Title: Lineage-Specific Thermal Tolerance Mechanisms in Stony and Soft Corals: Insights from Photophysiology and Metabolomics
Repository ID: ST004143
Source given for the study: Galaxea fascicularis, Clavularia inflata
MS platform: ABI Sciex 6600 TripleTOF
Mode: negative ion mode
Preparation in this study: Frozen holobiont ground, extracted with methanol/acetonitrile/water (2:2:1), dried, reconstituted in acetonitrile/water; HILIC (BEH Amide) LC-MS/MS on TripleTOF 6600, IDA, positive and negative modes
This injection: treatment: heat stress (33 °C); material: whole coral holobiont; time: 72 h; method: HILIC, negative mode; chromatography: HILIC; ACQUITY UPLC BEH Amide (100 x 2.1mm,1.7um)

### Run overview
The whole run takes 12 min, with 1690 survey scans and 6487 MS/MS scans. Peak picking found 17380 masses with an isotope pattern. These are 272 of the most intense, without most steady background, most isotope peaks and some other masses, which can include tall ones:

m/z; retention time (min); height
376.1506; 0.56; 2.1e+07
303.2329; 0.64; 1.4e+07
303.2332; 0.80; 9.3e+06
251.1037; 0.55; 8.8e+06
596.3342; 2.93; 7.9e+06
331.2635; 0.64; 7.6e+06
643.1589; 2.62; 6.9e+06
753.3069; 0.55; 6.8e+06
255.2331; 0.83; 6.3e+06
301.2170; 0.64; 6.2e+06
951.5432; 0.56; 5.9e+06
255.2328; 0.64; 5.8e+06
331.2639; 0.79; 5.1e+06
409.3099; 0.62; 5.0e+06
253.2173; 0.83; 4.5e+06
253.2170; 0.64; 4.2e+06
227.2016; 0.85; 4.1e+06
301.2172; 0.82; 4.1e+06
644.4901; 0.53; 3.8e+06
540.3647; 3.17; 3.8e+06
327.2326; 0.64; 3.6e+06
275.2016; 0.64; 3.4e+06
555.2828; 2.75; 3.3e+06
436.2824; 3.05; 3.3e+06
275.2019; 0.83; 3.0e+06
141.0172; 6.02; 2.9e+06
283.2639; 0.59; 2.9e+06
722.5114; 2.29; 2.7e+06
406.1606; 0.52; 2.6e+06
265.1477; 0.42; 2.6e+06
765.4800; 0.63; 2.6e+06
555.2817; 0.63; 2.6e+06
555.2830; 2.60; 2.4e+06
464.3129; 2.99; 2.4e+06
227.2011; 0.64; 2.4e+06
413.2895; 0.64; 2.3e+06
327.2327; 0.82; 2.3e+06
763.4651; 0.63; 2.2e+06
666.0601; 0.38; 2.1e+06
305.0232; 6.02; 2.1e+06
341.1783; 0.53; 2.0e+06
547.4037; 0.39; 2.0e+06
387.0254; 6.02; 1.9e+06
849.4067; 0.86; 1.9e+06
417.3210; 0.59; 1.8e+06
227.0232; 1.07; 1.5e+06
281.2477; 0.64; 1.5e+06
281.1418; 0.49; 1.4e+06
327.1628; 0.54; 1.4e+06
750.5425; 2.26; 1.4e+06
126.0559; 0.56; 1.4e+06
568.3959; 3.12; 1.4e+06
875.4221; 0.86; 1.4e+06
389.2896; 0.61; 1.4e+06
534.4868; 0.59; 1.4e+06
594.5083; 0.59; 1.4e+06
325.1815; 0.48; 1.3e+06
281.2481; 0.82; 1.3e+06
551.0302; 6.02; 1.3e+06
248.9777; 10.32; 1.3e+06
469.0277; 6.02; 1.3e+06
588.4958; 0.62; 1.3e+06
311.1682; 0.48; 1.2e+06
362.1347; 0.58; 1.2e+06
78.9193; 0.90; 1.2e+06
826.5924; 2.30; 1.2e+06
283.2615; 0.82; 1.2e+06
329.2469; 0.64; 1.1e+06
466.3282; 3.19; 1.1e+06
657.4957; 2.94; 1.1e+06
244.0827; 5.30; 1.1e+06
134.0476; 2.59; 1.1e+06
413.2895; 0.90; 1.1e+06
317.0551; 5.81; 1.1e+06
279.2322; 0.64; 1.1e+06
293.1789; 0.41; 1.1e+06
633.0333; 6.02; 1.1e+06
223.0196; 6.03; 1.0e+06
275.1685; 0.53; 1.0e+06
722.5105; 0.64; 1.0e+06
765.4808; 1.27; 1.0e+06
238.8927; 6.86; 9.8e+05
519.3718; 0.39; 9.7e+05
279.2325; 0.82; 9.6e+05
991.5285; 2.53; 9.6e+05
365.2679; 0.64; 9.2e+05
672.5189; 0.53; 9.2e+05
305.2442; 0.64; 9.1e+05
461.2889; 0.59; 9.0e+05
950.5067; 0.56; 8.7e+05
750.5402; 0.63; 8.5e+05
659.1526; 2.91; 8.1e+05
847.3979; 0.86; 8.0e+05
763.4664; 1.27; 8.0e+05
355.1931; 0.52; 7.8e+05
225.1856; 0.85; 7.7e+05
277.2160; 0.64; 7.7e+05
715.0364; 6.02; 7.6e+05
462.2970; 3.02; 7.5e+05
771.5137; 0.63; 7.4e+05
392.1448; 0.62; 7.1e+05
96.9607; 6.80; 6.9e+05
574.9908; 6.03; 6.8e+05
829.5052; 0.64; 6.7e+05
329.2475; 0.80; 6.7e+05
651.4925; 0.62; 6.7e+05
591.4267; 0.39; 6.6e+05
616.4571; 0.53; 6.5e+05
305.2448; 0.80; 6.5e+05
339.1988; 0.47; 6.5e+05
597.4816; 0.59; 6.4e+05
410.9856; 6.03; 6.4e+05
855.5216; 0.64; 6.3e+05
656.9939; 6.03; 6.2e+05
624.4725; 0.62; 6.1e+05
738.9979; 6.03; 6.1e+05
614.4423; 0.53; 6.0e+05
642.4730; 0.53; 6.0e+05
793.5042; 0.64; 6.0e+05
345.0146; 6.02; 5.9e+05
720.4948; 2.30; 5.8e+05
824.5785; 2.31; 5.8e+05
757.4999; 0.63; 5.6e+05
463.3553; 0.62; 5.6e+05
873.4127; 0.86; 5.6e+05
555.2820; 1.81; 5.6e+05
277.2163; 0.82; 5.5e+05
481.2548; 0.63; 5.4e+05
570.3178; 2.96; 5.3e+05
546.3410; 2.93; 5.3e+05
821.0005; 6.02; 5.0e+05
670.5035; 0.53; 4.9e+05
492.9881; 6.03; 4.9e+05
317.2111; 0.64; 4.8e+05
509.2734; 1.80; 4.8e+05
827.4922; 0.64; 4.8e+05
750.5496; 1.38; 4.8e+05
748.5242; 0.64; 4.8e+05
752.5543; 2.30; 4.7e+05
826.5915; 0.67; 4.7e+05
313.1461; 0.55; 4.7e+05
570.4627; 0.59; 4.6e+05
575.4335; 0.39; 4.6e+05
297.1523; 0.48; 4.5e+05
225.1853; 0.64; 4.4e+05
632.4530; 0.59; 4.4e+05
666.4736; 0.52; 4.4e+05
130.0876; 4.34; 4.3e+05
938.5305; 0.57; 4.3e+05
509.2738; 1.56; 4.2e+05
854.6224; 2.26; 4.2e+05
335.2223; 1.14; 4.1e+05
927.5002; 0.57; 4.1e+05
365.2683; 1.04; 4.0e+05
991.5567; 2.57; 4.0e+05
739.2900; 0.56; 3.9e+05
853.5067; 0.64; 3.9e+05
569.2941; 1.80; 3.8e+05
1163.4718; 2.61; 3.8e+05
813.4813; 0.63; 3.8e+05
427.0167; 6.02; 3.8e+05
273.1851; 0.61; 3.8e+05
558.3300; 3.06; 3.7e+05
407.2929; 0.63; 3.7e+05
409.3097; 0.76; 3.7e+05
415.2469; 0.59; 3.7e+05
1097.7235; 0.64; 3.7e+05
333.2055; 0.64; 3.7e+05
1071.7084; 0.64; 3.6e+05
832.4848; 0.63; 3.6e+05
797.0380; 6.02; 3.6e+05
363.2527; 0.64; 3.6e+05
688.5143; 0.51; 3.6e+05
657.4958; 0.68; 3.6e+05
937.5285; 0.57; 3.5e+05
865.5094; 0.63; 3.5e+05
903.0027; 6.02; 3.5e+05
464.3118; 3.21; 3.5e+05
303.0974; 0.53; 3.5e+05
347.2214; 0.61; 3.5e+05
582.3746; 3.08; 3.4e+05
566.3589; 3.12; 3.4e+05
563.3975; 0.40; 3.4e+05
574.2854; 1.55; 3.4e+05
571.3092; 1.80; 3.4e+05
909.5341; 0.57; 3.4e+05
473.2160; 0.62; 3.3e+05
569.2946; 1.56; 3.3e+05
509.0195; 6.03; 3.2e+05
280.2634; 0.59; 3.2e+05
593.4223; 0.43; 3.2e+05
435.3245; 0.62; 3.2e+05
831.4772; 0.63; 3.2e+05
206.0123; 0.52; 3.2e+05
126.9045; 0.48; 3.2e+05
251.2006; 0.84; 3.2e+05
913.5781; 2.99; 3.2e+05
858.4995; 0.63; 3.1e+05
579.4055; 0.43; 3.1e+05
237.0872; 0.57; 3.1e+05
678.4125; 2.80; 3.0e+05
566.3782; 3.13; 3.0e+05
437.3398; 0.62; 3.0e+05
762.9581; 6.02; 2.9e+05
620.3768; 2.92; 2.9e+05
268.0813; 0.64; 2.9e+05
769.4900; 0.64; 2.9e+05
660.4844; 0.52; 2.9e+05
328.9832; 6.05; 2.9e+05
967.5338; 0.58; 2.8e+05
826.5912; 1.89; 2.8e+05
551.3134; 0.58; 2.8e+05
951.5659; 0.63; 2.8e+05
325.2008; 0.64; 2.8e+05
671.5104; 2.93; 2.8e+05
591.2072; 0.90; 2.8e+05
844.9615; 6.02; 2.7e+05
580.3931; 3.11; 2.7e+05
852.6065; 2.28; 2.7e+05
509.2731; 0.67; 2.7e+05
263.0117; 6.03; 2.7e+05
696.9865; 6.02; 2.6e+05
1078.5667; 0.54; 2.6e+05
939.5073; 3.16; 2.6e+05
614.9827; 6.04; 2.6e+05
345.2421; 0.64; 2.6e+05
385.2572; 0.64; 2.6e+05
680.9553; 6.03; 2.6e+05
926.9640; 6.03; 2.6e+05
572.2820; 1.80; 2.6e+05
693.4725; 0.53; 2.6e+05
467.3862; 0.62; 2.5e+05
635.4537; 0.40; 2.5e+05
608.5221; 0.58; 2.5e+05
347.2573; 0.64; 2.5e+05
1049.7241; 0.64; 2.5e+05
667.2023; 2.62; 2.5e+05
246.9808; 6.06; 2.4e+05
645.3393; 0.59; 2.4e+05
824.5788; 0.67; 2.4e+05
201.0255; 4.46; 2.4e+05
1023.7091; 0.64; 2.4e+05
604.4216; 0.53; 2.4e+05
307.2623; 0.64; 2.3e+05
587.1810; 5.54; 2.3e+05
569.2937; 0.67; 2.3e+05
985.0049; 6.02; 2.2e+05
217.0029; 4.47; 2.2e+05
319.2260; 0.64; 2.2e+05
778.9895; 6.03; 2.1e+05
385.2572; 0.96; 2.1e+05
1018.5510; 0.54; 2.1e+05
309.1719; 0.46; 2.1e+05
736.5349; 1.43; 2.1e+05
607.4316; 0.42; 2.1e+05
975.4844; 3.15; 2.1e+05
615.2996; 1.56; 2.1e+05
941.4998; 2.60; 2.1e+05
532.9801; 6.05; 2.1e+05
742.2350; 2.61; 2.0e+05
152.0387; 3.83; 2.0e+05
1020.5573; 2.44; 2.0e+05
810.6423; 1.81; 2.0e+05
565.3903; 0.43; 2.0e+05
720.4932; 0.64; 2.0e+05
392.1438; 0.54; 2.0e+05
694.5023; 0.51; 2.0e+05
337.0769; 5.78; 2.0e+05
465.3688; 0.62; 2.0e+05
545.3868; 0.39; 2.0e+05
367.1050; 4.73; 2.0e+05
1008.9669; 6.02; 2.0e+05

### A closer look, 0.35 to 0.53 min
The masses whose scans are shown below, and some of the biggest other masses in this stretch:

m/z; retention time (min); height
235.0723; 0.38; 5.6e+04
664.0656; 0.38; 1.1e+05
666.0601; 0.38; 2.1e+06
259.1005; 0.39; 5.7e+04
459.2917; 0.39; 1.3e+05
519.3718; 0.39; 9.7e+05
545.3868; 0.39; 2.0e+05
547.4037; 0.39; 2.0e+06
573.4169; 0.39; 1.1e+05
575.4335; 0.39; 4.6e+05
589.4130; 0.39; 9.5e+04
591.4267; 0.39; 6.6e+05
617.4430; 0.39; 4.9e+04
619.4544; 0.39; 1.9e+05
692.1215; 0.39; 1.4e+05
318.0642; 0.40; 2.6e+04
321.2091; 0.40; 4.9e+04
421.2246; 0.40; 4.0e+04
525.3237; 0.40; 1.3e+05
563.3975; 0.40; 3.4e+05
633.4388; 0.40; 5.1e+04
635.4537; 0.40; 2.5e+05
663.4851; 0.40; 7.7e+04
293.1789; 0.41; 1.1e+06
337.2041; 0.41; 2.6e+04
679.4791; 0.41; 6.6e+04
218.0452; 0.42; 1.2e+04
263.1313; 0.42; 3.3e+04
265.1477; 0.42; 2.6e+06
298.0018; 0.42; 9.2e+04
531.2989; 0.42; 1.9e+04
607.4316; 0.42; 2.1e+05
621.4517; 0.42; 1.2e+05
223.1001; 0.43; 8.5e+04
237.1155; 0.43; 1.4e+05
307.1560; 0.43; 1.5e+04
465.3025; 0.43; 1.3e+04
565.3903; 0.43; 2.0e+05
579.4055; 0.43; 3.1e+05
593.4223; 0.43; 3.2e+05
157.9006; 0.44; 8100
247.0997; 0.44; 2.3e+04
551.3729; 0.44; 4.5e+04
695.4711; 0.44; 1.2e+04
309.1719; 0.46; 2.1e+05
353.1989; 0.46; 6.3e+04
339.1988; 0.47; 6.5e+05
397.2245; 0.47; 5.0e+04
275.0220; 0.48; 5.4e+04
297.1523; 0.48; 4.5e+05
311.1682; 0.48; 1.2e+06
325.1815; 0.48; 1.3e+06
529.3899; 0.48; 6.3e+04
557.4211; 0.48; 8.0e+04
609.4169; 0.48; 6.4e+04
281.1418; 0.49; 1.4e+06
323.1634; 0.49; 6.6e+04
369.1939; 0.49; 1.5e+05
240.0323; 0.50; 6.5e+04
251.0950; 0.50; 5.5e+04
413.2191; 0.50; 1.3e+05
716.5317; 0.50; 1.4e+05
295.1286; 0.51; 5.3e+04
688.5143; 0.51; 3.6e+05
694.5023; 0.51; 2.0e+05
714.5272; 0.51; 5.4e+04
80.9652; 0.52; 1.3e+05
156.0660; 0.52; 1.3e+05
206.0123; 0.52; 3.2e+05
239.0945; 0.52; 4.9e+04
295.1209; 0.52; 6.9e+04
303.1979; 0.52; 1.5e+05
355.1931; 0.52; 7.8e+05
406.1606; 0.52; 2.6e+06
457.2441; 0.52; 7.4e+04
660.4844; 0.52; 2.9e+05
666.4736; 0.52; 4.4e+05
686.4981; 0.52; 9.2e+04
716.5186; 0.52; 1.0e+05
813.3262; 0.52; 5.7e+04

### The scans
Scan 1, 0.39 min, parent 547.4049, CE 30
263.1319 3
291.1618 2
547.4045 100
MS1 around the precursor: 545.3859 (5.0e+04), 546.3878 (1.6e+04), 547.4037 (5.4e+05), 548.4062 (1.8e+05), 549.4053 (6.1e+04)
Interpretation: Ion formula probably C33H55O6-. A better scan would help confirm this.

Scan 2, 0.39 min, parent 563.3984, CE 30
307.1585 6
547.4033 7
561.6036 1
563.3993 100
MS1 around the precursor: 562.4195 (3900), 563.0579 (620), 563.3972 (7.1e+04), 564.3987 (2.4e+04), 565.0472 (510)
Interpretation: Ion formula probably C33H55O7-. Another ion of the same compound would help confirm this.

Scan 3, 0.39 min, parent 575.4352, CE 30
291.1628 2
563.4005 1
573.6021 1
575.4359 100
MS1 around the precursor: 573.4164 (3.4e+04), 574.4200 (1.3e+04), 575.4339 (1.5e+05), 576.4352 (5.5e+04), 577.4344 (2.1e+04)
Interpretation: Ion formula probably C35H59O6-. Another ion of the same compound would help confirm this.
Peak formulas, by exact mass:
  291.1628 C17H23O4-
  575.4359 C35H59O6- (precursor)

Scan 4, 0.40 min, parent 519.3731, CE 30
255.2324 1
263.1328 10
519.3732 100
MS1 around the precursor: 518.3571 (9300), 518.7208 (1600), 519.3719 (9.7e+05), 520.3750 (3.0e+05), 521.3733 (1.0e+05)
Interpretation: The ion is C31H51O6-. A better scan would help confirm this.

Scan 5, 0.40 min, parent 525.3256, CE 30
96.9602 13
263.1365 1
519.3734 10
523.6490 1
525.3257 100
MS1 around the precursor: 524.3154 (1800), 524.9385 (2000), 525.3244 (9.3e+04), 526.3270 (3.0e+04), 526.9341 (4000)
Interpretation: Ion formula probably C29H49O6S-. Another ion of the same compound would help confirm this.
Peak formulas, by exact mass:
  96.9602 HO4S-
  525.3257 C29H49O6S- (precursor)

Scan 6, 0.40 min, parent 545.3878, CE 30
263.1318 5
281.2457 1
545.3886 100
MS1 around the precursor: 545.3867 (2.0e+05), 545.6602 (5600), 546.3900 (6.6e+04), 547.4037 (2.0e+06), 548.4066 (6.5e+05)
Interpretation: Ion formula probably C33H53O6-. A better scan would help confirm this.

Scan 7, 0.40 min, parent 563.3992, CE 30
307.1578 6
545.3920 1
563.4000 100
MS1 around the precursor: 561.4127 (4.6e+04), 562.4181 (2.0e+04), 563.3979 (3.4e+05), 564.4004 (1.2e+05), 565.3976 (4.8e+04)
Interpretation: Ion formula probably C33H55O7-. Another ion of the same compound would help confirm this.
Peak formulas, by exact mass:
  307.1578 C17H23O5-
  563.4000 C33H55O7- (precursor)

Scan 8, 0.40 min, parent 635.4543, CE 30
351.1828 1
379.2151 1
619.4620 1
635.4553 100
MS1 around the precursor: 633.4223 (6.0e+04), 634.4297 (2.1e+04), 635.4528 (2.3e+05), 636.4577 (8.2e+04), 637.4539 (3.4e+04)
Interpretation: Ion formula probably C37H63O8-. Another ion of the same compound would help confirm this.
Peak formulas, by exact mass:
  351.1828 C19H27O6-
  379.2151 C21H31O6-
  635.4553 C37H63O8- (precursor)

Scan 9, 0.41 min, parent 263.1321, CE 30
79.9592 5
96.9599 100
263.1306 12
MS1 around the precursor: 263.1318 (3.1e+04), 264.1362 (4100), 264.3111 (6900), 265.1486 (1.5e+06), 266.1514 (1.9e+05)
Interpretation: Ion formula probably C12H23O4S-. Another ion of the same compound would help confirm this.
Peak formulas, by exact mass:
  96.9599 HO4S-
  263.1306 C12H23O4S- (precursor)

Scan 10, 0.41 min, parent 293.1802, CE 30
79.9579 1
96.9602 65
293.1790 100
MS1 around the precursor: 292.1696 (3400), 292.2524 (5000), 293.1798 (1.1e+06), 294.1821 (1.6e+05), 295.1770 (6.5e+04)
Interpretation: Likely formula C14H30O4S ([M-H]-, ion C14H29O4S-). Likely class: Organic sulfuric acids and derivatives.
Peak formulas, by exact mass:
  96.9602 HO4S-
  293.1790 C14H29O4S- (precursor)

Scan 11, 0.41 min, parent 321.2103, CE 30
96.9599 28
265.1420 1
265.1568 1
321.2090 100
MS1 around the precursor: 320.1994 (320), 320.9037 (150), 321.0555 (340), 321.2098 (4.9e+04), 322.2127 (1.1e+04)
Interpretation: Tentatively Hexadecyl sulfate, CCCCCCCCCCCCCCCCOS(=O)(=O)O or a related isomer (C16H34O4S, [M-H]-). Likely class: Organic sulfuric acids and derivatives. A better scan would help confirm this.
Peak formulas, by exact mass:
  96.9599 HO4S-
  321.2090 C16H33O4S- (precursor)
Structure candidates for C16H34O4S [M-H]-, most likely first:
  Hexadecyl sulfate, CCCCCCCCCCCCCCCCOS(=O)(=O)O 32%
  2-hexyldecyl hydrogen sulfate, CCCCCCCCC(CCCCCC)COS(=O)(=O)O 4%
  13-methylpentadecyl hydrogen sulfate, CCC(C)CCCCCCCCCCCCOS(=O)(=O)O 3%
  8-methylpentadecyl hydrogen sulfate, CCCCCCCC(C)CCCCCCCOS(=O)(=O)O 3%
  4-methylpentadecyl hydrogen sulfate, CCCCCCCCCCCC(C)CCCOS(=O)(=O)O 3%
  other 55%

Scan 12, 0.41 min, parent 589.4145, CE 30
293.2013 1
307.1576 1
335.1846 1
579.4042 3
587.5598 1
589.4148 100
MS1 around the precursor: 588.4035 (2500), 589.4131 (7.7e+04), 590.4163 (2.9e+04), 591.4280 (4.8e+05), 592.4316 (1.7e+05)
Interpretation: Ion formula probably C35H57O7-. A better scan would help confirm this.

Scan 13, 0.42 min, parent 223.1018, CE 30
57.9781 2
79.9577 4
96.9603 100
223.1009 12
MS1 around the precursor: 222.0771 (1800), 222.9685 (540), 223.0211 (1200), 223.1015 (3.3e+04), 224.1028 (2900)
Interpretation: Likely formula C9H20O4S ([M-H]-, ion C9H19O4S-). Likely class: Organic sulfuric acids and derivatives.
Peak formulas, by exact mass:
  96.9603 HO4S-
  223.1009 C9H19O4S- (precursor)
Structure candidates for C9H20O4S [M-H]-, most likely first:
  Monononyl sulfate, CCCCCCCCCOS(=O)(=O)O 11%
  7-methyloctyl hydrogen sulfate, CC(C)CCCCCCOS(=O)(=O)O 3%
  3-methyloctyl hydrogen sulfate, CCCCCC(C)CCOS(=O)(=O)O 3%
  other 83%

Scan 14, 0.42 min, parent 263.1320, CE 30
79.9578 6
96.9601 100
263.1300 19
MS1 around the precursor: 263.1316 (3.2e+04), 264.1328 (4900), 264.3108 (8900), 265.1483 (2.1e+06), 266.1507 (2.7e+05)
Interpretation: The ion is C12H23O4S-. Another ion of the same compound would help confirm this.
Peak formulas, by exact mass:
  96.9601 HO4S-
  263.1300 C12H23O4S- (precursor)

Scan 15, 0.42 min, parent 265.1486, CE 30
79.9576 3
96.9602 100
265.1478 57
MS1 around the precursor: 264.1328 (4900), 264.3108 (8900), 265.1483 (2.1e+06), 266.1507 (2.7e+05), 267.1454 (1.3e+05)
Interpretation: [M-H]- of C12H26O4S; probably Dodecyl sulfate, CCCCCCCCCCCCOS(=O)(=O)O or a near isomer. Likely class: Organic sulfuric acids and derivatives.
Peak formulas, by exact mass:
  96.9602 HO4S-
  265.1478 C12H25O4S- (precursor)

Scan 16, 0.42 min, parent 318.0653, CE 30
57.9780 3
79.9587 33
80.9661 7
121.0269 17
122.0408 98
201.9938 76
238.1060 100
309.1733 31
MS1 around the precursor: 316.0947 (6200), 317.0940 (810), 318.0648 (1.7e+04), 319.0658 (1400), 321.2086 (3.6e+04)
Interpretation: Tentative formulas, best first: C12H16NO7S-, score 0.13.

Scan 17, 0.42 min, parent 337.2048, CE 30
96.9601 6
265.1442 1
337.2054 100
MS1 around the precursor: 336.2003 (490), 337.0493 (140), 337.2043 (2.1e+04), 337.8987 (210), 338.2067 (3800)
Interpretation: Ion formula probably C16H33O5S-. Another ion of the same compound would help confirm this.
Peak formulas, by exact mass:
  96.9601 HO4S-
  337.2054 C16H33O5S- (precursor)

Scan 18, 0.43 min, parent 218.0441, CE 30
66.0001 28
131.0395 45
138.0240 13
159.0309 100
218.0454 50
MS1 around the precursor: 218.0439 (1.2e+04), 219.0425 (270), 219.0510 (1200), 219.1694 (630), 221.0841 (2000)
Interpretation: Likely formula C11H9NO4 ([M-H]-, ion C11H8NO4-).
Peak formulas, by exact mass:
  66.0001 C3NO-
  218.0454 C11H8NO4- (precursor)
Structure candidates for C11H9NO4 [M-H]-, most likely first:
  4-hydroxy-8-methoxyquinoline-2-carboxylic acid, COc1cccc2c(O)cc(C(=O)O)nc12 34%
  other 66%

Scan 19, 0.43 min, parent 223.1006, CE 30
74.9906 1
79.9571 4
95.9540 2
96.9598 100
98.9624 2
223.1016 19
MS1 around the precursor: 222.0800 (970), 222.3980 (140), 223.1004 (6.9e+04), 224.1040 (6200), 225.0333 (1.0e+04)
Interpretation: The ion is C9H19O4S-. Likely class: Organic sulfuric acids and derivatives.
Peak formulas, by exact mass:
  96.9598 HO4S-
  223.1016 C9H19O4S- (precursor)

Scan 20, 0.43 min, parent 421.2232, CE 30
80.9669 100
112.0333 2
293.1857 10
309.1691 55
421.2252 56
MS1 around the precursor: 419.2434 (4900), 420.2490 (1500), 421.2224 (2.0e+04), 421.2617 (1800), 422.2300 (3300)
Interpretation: [M-H]- of C20H38O7S; best candidate, uncertain: Docusate, CCCCC(CC)COC(=O)CC(C(=O)OCC(CC)CCCC)S(=O)(=O)O.
Peak formulas, by exact mass:
  80.9669 HO3S-
  309.1691 C17H25O5-
  421.2252 C20H37O7S- (precursor)
Structure candidates for C20H38O7S [M-H]-, most likely first:
  Docusate, CCCCC(CC)COC(=O)CC(C(=O)OCC(CC)CCCC)S(=O)(=O)O 60%
  other 40%

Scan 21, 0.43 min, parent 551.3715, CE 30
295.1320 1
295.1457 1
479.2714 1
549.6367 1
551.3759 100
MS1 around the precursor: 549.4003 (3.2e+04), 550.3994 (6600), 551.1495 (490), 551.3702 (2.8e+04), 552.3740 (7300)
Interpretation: Ion formula probably C33H52NaO5-. Another ion of the same compound would help confirm this.
Peak formulas, by exact mass:
  479.2714 C28H40NaO5- (loss of C5H12)
  551.3759 C33H52NaO5- (precursor)

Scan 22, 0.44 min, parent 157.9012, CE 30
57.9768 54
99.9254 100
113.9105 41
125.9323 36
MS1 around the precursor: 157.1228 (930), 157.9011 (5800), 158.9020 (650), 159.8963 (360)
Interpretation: Reads as inorganic or metal-containing ion.

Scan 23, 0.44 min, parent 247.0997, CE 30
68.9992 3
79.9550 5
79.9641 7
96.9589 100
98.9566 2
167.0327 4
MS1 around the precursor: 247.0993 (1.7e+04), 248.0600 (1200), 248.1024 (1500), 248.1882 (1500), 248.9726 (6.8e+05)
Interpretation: Tentative formulas, best first: C11H19O4S-, score 0.41.

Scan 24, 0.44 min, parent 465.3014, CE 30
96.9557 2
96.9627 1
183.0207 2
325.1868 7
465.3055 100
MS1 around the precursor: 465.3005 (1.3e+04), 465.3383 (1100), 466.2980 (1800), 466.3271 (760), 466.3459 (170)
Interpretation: Tentatively cholesterol sulfate, CC(C)CCCC(C)C1CCC2C3CC=C4CC(OS(=O)(=O)O)CCC4(C)C3CCC12C or a related isomer (C27H46O4S, [M-H]-).
Peak formulas, by exact mass:
  325.1868 C18H29O3S-
  465.3055 C27H45O4S- (precursor)
Structure candidates for C27H46O4S [M-H]-, most likely first:
  cholesterol sulfate, CC(C)CCCC(C)C1CCC2C3CC=C4CC(OS(=O)(=O)O)CCC4(C)C3CCC12C 41%
  other 59%

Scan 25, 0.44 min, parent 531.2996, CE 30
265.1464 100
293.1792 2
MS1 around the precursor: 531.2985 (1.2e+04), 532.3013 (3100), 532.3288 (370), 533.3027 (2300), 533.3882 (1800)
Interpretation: Elutes with scan 15, and together they fit one molecule, C12H26O4S, as [M-H]- there and [2M-H]- here. So this ion is probably C24H51O8S2-.

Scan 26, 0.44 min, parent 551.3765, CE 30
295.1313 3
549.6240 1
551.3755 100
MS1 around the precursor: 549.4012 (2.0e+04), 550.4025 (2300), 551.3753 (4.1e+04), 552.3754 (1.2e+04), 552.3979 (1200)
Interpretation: Ion formula probably C33H52NaO5-. Another ion of the same compound would help confirm this.

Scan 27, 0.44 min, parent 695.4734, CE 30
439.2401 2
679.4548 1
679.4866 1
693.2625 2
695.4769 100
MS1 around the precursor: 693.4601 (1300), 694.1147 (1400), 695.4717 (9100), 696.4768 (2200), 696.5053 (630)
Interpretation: Ion formula probably C39H67O10-. Another ion of the same compound would help confirm this.

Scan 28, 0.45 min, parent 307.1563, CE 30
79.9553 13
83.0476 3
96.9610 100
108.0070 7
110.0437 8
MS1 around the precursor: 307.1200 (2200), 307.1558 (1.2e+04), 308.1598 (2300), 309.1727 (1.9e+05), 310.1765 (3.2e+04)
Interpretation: Tentative formulas, best first: C14H27O5S-, score 0.25.

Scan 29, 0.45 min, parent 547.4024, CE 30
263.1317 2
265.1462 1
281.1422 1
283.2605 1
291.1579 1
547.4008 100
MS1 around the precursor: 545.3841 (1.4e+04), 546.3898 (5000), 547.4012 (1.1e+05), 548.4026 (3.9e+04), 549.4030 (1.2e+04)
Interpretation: Ion formula probably C33H55O6-. A better scan would help confirm this.
Peak formulas, by exact mass:
  265.1462 C15H21O4-
  281.1422 C15H21O5-
  283.2605 C18H35O2-
  291.1579 C17H23O4-
  547.4008 C33H55O6- (precursor)

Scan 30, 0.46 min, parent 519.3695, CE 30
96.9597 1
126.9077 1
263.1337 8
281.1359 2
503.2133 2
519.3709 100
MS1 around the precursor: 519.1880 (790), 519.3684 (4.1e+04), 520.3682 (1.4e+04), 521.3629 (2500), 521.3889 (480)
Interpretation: The ion is C31H51O6-. A better scan would help confirm this.

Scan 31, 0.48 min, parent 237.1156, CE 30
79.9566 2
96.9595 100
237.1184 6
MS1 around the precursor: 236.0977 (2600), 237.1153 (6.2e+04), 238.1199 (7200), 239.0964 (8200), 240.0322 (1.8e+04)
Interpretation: Likely formula C10H22O4S ([M-H]-, ion C10H21O4S-). Likely class: Organic sulfuric acids and derivatives.
Peak formulas, by exact mass:
  96.9595 HO4S-
  237.1184 C10H21O4S- (precursor)
Structure candidates for C10H22O4S [M-H]-, most likely first:
  decyl hydrogen sulfate, CCCCCCCCCCOS(=O)(=O)O 15%
  3-ethyloctyl hydrogen sulfate, CCCCCC(CC)CCOS(=O)(=O)O 5%
  decan-2-yl hydrogen sulfate, CCCCCCCCC(C)OS(=O)(=O)O 5%
  other 75%

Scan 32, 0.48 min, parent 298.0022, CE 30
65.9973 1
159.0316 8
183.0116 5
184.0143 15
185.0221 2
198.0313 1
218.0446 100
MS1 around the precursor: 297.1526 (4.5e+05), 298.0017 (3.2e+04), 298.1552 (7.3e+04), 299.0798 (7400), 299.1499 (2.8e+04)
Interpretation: Precursor loses SO3 to 218.0446. Tentative formulas, best first: C11H10NO5P2-, score 0.09. The spectrum may be mixed.

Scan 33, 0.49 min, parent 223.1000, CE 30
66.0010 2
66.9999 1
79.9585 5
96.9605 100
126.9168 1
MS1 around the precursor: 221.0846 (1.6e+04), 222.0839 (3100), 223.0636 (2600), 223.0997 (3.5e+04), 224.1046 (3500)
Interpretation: Likely formula C9H20O4S ([M-H]-, ion C9H19O4S-). Likely class: Organic sulfuric acids and derivatives.
Peak formulas, by exact mass:
  96.9605 HO4S-
Structure candidates for C9H20O4S [M-H]-, most likely first:
  Monononyl sulfate, CCCCCCCCCOS(=O)(=O)O 11%
  7-methyloctyl hydrogen sulfate, CC(C)CCCCCCOS(=O)(=O)O 3%
  3-methyloctyl hydrogen sulfate, CCCCCC(C)CCOS(=O)(=O)O 3%
  other 83%

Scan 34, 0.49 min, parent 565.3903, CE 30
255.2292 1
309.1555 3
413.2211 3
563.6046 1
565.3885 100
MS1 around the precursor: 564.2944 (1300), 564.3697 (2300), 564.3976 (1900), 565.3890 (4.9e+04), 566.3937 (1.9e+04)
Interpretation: Ion formula probably C33H55O7-. What was isolated is the M+2 isotope of that ion.

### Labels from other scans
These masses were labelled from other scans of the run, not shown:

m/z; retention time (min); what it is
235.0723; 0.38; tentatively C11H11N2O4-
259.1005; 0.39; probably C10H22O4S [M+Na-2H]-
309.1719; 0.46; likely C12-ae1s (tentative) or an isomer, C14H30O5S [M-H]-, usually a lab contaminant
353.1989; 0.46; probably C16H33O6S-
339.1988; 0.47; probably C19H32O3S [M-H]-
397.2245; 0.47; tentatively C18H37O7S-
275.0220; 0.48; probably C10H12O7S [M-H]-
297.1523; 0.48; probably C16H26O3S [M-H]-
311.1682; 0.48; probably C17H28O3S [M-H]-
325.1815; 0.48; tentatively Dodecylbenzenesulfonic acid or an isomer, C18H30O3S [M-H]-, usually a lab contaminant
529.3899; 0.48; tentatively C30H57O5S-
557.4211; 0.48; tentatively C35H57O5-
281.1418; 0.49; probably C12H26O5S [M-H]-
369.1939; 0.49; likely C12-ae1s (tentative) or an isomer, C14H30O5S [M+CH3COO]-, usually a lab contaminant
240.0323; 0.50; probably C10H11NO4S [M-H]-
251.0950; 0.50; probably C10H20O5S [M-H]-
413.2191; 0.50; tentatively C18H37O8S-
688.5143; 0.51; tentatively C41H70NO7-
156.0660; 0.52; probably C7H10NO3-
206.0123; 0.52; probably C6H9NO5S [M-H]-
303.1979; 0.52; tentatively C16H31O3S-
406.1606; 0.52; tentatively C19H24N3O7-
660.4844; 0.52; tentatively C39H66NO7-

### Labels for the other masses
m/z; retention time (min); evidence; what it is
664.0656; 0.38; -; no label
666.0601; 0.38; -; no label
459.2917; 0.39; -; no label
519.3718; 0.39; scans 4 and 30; probably C31H51O6-
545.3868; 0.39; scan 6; tentatively C33H53O6-
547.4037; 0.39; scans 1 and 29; tentatively C33H55O6-
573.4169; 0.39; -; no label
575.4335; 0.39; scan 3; tentatively C35H59O6-
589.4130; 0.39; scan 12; tentatively C35H57O7-
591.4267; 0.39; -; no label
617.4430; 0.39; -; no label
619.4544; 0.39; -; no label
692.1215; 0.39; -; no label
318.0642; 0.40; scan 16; no label
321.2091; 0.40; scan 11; tentatively Hexadecyl sulfate or an isomer, C16H34O4S [M-H]-, usually a lab contaminant
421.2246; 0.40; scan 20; tentatively Docusate, C20H38O7S [M-H]-, usually a lab contaminant
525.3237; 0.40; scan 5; tentatively C29H49O6S-
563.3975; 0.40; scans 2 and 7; tentatively C33H55O7-
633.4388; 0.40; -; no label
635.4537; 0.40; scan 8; tentatively C37H63O8-
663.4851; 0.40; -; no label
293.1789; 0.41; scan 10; probably C14H30O4S [M-H]-
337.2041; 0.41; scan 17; tentatively C16H33O5S-
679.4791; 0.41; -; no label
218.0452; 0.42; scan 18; probably C11H9NO4 [M-H]-
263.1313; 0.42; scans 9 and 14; tentatively C12H23O4S-
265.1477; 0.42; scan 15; likely Dodecyl sulfate or an isomer, C12H26O4S [M-H]-, usually a lab contaminant
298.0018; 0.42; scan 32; no label
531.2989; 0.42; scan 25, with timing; probably [2M-H]- of the molecule that gives 265.1477 (likely Dodecyl sulfate or an isomer), usually a lab contaminant
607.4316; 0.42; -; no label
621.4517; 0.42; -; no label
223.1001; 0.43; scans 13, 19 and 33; probably C9H20O4S [M-H]-
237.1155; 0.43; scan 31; probably C10H22O4S [M-H]-
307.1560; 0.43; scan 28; no label
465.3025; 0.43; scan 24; tentatively cholesterol sulfate or an isomer, C27H46O4S [M-H]-
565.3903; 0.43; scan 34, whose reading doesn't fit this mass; no label
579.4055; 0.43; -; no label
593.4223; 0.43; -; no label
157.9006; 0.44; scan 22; probably an inorganic or metal-containing ion
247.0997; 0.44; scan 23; no label
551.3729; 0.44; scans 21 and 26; tentatively C33H52NaO5-
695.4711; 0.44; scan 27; tentatively C39H67O10-
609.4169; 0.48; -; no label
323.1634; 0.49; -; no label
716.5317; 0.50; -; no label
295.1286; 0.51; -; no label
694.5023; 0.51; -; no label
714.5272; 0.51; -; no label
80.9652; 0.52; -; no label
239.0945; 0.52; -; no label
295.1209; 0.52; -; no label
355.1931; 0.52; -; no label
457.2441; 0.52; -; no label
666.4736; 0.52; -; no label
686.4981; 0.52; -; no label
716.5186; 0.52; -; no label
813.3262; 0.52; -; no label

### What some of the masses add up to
- At 0.42 min, 2 masses probably come from one molecule, likely Dodecyl sulfate or an isomer (C12H26O4S), usually a lab contaminant: 265.1477 [M-H]- and 531.2989 [2M-H]-.